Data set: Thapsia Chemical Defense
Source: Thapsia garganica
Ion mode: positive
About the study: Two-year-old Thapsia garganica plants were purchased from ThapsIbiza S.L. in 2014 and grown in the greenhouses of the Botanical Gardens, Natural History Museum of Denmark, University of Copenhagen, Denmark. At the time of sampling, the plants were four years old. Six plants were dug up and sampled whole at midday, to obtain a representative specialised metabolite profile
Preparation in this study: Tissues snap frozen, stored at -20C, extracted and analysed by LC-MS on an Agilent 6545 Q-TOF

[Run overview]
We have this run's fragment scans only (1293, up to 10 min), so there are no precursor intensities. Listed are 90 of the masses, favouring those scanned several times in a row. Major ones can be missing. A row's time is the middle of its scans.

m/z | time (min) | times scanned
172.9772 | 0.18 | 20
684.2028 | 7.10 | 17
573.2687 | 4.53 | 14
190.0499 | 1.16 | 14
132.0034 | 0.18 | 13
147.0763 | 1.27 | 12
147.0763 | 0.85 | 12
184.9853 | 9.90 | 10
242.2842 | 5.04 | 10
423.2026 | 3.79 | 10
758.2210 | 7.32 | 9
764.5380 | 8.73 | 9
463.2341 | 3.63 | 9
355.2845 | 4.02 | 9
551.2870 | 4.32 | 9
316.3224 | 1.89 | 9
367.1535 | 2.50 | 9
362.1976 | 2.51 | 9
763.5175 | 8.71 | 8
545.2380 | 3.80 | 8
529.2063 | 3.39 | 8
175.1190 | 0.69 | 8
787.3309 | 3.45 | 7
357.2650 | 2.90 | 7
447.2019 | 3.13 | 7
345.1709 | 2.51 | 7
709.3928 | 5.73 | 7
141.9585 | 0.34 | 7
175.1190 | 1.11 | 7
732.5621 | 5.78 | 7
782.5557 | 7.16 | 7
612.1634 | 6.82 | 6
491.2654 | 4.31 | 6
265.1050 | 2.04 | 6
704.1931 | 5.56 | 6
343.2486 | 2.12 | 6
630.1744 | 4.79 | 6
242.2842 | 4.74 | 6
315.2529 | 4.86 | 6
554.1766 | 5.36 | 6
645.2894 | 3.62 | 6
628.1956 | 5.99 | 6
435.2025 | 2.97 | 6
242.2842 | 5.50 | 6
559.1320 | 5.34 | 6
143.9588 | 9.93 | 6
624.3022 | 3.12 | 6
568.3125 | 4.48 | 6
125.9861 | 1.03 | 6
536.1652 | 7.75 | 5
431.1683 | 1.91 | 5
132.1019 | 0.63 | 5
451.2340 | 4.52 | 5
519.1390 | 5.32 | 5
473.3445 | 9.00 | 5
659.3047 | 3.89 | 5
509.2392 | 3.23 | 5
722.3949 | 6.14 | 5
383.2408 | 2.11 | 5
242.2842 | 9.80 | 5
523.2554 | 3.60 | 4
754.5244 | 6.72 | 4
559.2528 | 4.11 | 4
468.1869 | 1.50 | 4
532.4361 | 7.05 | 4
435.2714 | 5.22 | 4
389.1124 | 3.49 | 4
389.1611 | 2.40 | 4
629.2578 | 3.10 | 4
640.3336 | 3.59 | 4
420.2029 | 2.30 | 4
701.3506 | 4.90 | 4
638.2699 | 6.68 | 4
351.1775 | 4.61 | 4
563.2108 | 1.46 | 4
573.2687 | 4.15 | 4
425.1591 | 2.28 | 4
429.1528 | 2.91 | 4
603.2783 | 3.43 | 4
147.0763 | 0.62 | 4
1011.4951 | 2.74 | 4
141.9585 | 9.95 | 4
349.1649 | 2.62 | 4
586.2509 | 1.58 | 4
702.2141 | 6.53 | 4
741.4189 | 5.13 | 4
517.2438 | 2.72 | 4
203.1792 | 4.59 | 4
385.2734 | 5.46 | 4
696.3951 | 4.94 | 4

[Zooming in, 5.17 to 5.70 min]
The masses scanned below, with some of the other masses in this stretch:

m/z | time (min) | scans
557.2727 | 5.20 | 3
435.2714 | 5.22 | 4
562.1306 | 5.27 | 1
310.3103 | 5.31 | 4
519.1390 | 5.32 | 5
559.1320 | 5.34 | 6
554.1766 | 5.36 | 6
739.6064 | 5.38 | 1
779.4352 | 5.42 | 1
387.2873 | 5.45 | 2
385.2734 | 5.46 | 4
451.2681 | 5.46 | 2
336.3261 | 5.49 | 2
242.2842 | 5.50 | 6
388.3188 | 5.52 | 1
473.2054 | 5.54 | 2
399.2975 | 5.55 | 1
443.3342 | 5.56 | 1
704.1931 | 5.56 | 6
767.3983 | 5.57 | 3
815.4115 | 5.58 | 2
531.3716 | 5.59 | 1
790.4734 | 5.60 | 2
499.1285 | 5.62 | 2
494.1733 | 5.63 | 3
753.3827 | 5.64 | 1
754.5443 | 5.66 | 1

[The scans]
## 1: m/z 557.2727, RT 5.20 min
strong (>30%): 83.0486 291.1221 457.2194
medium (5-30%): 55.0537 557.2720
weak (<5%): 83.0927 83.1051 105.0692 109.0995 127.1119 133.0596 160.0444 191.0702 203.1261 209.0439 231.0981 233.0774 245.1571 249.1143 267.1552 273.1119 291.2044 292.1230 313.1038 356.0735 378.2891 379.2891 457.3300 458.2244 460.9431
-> Likely formula C29H42O9 ([M+Na]+, ion C29H42NaO9+).
Assigned peaks: m/z 557.2720 C29H42NaO9+ precursor; m/z 291.1221 C16H19O5+; m/z 83.0486 C5H7O+; m/z 55.0537 C4H7+

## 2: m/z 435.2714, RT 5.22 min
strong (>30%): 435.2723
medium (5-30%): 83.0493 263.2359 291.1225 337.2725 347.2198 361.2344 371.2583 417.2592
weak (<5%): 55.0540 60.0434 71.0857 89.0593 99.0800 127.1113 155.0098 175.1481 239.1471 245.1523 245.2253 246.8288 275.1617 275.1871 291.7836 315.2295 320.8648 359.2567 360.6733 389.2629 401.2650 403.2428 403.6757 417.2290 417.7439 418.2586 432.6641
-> Likely formula C23H40O6 ([M+Na]+, ion C23H40NaO6+). This scan alone may not settle the call.
Assigned peaks: m/z 435.2723 C23H40NaO6+ precursor; m/z 417.2592 C23H38NaO5+ (H2O lost); m/z 403.2428 C22H36NaO5+ (CH4O lost); m/z 361.2344 C20H34NaO4+ (C3H6O2 lost); m/z 337.2725 C21H37O3+ (C2H3NaO3 lost); m/z 315.2295 C19H32NaO2+; m/z 275.1617 C15H24NaO3+; m/z 263.2359 C18H31O+; m/z 245.2253 C18H29+; m/z 175.1481 C13H19+; m/z 127.1113 C8H15O+; m/z 99.0800 C6H11O+; m/z 83.0493 C5H7O+; m/z 71.0857 C5H11+; m/z 55.0540 C4H7+

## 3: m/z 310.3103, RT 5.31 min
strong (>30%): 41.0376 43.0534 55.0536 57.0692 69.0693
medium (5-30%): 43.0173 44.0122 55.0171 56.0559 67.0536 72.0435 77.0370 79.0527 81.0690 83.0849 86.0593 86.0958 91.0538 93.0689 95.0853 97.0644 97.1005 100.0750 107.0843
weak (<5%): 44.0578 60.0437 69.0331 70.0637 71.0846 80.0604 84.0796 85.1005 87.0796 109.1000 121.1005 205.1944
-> A weak lead: FA 20:1 amide, C20H39NO, [M+H]+.
Assigned peaks: m/z 107.0843 C8H11+; m/z 100.0750 C5H10NO+; m/z 97.1005 C7H13+; m/z 97.0644 C6H9O+; m/z 95.0853 C7H11+; m/z 93.0689 C7H9+; m/z 91.0538 C7H7+; m/z 86.0958 C5H12N+; m/z 86.0593 C4H8NO+; m/z 83.0849 C6H11+; m/z 81.0690 C6H9+; m/z 72.0435 C3H6NO+; m/z 71.0846 C5H11+; m/z 69.0693 C5H9+; m/z 67.0536 C5H7+; m/z 60.0437 C2H6NO+; m/z 57.0692 C4H9+; m/z 55.0536 C4H7+; m/z 55.0171 C3H3O+; m/z 44.0122 CH2NO+; m/z 43.0534 C3H7+; m/z 43.0173 C2H3O+; m/z 41.0376 C3H5+

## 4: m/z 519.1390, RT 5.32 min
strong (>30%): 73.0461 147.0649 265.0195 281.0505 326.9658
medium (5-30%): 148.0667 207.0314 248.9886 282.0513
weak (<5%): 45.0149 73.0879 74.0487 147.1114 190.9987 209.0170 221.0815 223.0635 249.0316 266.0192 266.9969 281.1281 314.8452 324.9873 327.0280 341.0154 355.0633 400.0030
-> Likely siloxane background ion.

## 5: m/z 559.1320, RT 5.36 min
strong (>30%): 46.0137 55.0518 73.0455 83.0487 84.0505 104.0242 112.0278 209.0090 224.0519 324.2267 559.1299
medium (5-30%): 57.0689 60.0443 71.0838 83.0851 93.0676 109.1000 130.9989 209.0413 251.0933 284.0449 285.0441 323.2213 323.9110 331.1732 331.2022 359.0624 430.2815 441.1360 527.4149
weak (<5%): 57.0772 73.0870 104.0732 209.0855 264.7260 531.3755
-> By mass alone: 83.0851 C6H11+, 60.0443 C2H6NO+. Formula: undetermined. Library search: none.

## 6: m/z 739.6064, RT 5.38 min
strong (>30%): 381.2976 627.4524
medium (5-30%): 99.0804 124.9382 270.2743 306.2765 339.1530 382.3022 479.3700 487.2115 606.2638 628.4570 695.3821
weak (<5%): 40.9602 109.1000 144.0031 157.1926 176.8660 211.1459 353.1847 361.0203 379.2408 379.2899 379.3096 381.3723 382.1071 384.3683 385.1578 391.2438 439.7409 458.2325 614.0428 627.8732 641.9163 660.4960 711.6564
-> The ion is C42H84NaO8+. This scan alone may not settle the call.
Assigned peaks: m/z 479.3700 C27H52NaO5+; m/z 109.1000 C8H13+; m/z 99.0804 C6H11O+

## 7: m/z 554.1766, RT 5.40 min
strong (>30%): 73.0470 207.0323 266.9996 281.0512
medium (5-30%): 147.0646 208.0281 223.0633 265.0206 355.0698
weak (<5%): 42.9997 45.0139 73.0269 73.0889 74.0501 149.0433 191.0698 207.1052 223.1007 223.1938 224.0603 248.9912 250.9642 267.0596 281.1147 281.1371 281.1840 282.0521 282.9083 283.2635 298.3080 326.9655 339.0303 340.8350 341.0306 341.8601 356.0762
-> Likely siloxane background ion.

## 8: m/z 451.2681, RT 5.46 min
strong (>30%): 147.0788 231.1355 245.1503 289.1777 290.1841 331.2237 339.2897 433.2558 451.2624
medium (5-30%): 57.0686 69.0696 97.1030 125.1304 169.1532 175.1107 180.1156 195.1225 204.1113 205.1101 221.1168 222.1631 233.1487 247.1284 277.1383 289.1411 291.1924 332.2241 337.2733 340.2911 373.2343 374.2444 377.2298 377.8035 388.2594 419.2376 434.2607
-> Neutral losses: H2O to 433.2558. By mass alone: 69.0696 C5H9+. Candidate ion formulas, none certain: C24H36N4NaO3+, score 0.15. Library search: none.

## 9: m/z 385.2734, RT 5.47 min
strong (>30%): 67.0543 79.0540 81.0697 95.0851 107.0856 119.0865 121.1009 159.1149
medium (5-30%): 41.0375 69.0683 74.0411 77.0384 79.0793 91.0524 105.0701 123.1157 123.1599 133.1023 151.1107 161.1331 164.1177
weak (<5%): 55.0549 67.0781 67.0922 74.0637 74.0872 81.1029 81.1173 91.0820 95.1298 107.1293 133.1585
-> The ion is C25H37O3+. Class: Prenol lipids.
Assigned peaks: m/z 161.1331 C12H17+; m/z 151.1107 C10H15O+; m/z 123.1157 C9H15+; m/z 121.1009 C9H13+; m/z 107.0856 C8H11+; m/z 105.0701 C8H9+; m/z 95.0851 C7H11+; m/z 81.0697 C6H9+; m/z 79.0540 C6H7+; m/z 77.0384 C6H5+; m/z 67.0543 C5H7+

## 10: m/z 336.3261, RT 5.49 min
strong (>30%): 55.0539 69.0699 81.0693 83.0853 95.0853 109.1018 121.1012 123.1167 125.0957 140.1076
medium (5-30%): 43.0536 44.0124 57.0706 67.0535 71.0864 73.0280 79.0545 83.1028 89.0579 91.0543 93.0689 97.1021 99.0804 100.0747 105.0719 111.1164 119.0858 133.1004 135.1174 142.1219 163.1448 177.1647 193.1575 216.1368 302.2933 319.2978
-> The ion is C22H42NO+.
Assigned peaks: m/z 319.2978 C22H39O+ (NH3 lost); m/z 193.1575 C13H21O+; m/z 142.1219 C8H16NO+; m/z 140.1076 C8H14NO+; m/z 135.1174 C10H15+; m/z 133.1004 C10H13+; m/z 125.0957 C8H13O+; m/z 123.1167 C9H15+; m/z 121.1012 C9H13+; m/z 119.0858 C9H11+; m/z 111.1164 C8H15+; m/z 109.1018 C8H13+; m/z 100.0747 C5H10NO+; m/z 99.0804 C6H11O+; m/z 95.0853 C7H11+; m/z 93.0689 C7H9+; m/z 91.0543 C7H7+; m/z 83.0853 C6H11+; m/z 81.0693 C6H9+; m/z 79.0545 C6H7+; m/z 69.0699 C5H9+; m/z 67.0535 C5H7+; m/z 57.0706 C4H9+; m/z 55.0539 C4H7+; m/z 44.0124 CH2NO+; m/z 43.0536 C3H7+

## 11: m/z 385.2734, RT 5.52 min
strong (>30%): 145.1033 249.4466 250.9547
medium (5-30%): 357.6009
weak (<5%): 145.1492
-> The ion is C25H37O3+. This scan alone may not settle the call. Some main peaks are unassigned, so the spectrum may be mixed.

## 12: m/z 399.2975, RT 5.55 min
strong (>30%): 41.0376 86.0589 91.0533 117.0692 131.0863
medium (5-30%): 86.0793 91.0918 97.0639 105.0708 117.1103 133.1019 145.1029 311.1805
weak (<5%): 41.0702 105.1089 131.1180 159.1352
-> By mass alone: 117.0692 C9H9+, 91.0533 C7H7+. Formula: undetermined. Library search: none.

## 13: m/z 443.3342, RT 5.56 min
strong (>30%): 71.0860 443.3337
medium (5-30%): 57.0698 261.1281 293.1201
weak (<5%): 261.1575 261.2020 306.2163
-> Best ion formula, uncertain: C23H48NaO6+.
Chance of each structure for C23H48O6 [M+Na]+: 2-[2-[2-[2-(2-tridecoxyethoxy)ethoxy]ethoxy]ethoxy]ethanol, CCCCCCCCCCCCCOCCOCCOCCOCCOCCO (21%); CC(C)CCCCCCCCCCOCCOCCOCCOCCOCCO (11%); CCC(C)CCCCCCCCCOCCOCCOCCOCCOCCO (in silico) (3%); other (65%)
Assigned peaks: m/z 443.3337 C23H48NaO6+ precursor; m/z 71.0860 C5H11+; m/z 57.0698 C4H9+

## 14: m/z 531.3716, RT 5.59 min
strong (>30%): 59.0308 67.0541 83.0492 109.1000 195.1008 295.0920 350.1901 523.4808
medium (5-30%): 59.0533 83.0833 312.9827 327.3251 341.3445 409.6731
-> By mass alone: 83.0492 C5H7O+, 67.0541 C5H7+. Formula: undetermined. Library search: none.

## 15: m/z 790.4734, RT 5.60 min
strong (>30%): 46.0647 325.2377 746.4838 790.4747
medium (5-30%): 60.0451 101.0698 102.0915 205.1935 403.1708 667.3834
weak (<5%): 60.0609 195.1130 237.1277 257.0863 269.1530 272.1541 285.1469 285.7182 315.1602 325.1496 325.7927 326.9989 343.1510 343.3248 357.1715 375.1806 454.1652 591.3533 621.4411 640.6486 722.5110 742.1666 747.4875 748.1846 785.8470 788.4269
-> Neutral losses: CO2 to 746.4838. By mass alone: 102.0915 C5H12NO+, 46.0647 C2H8N+. Formula: undetermined. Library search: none.

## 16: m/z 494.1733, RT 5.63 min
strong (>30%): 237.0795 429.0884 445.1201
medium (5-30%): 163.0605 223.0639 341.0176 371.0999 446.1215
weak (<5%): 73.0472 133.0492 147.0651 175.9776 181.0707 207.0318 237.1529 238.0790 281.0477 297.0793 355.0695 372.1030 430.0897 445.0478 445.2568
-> Likely siloxane background ion. This scan alone may not settle the call.

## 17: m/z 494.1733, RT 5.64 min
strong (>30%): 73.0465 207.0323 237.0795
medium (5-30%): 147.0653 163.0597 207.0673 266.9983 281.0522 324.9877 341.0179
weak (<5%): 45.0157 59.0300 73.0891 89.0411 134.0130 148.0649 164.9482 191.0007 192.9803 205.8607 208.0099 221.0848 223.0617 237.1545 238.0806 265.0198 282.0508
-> Likely siloxane background ion.

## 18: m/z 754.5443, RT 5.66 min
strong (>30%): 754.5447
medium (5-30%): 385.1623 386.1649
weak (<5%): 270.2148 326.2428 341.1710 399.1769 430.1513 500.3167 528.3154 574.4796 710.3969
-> The ion is C40H77NNaO10+. This ion alone may not settle the call.

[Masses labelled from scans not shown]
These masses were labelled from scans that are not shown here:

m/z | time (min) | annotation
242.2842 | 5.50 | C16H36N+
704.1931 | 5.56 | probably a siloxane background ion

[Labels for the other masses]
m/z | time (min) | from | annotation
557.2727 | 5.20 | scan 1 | probably C29H42O9 [M+Na]+
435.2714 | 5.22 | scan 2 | probably C23H40O6 [M+Na]+
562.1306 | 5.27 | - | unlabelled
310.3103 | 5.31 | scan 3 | tentatively FA 20:1 amide, C20H39NO [M+H]+
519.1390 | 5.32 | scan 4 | probably a siloxane background ion
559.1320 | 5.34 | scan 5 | unlabelled
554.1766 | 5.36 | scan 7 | probably a siloxane background ion
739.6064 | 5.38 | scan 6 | probably C42H84NaO8+
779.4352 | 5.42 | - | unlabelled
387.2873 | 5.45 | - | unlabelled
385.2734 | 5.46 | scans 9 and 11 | C25H37O3+
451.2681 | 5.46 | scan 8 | unlabelled
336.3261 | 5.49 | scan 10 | C22H42NO+
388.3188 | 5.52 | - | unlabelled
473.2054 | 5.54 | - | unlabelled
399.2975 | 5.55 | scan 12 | unlabelled
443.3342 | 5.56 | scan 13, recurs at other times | tentatively C23H48NaO6+ (perhaps background, or a peak's tail)
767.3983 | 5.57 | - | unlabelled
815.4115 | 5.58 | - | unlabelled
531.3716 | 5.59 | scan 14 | unlabelled
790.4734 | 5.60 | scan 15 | unlabelled
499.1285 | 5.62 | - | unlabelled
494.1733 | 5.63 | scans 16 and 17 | probably a siloxane background ion
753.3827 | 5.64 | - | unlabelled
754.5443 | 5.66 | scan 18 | probably C40H77NNaO10+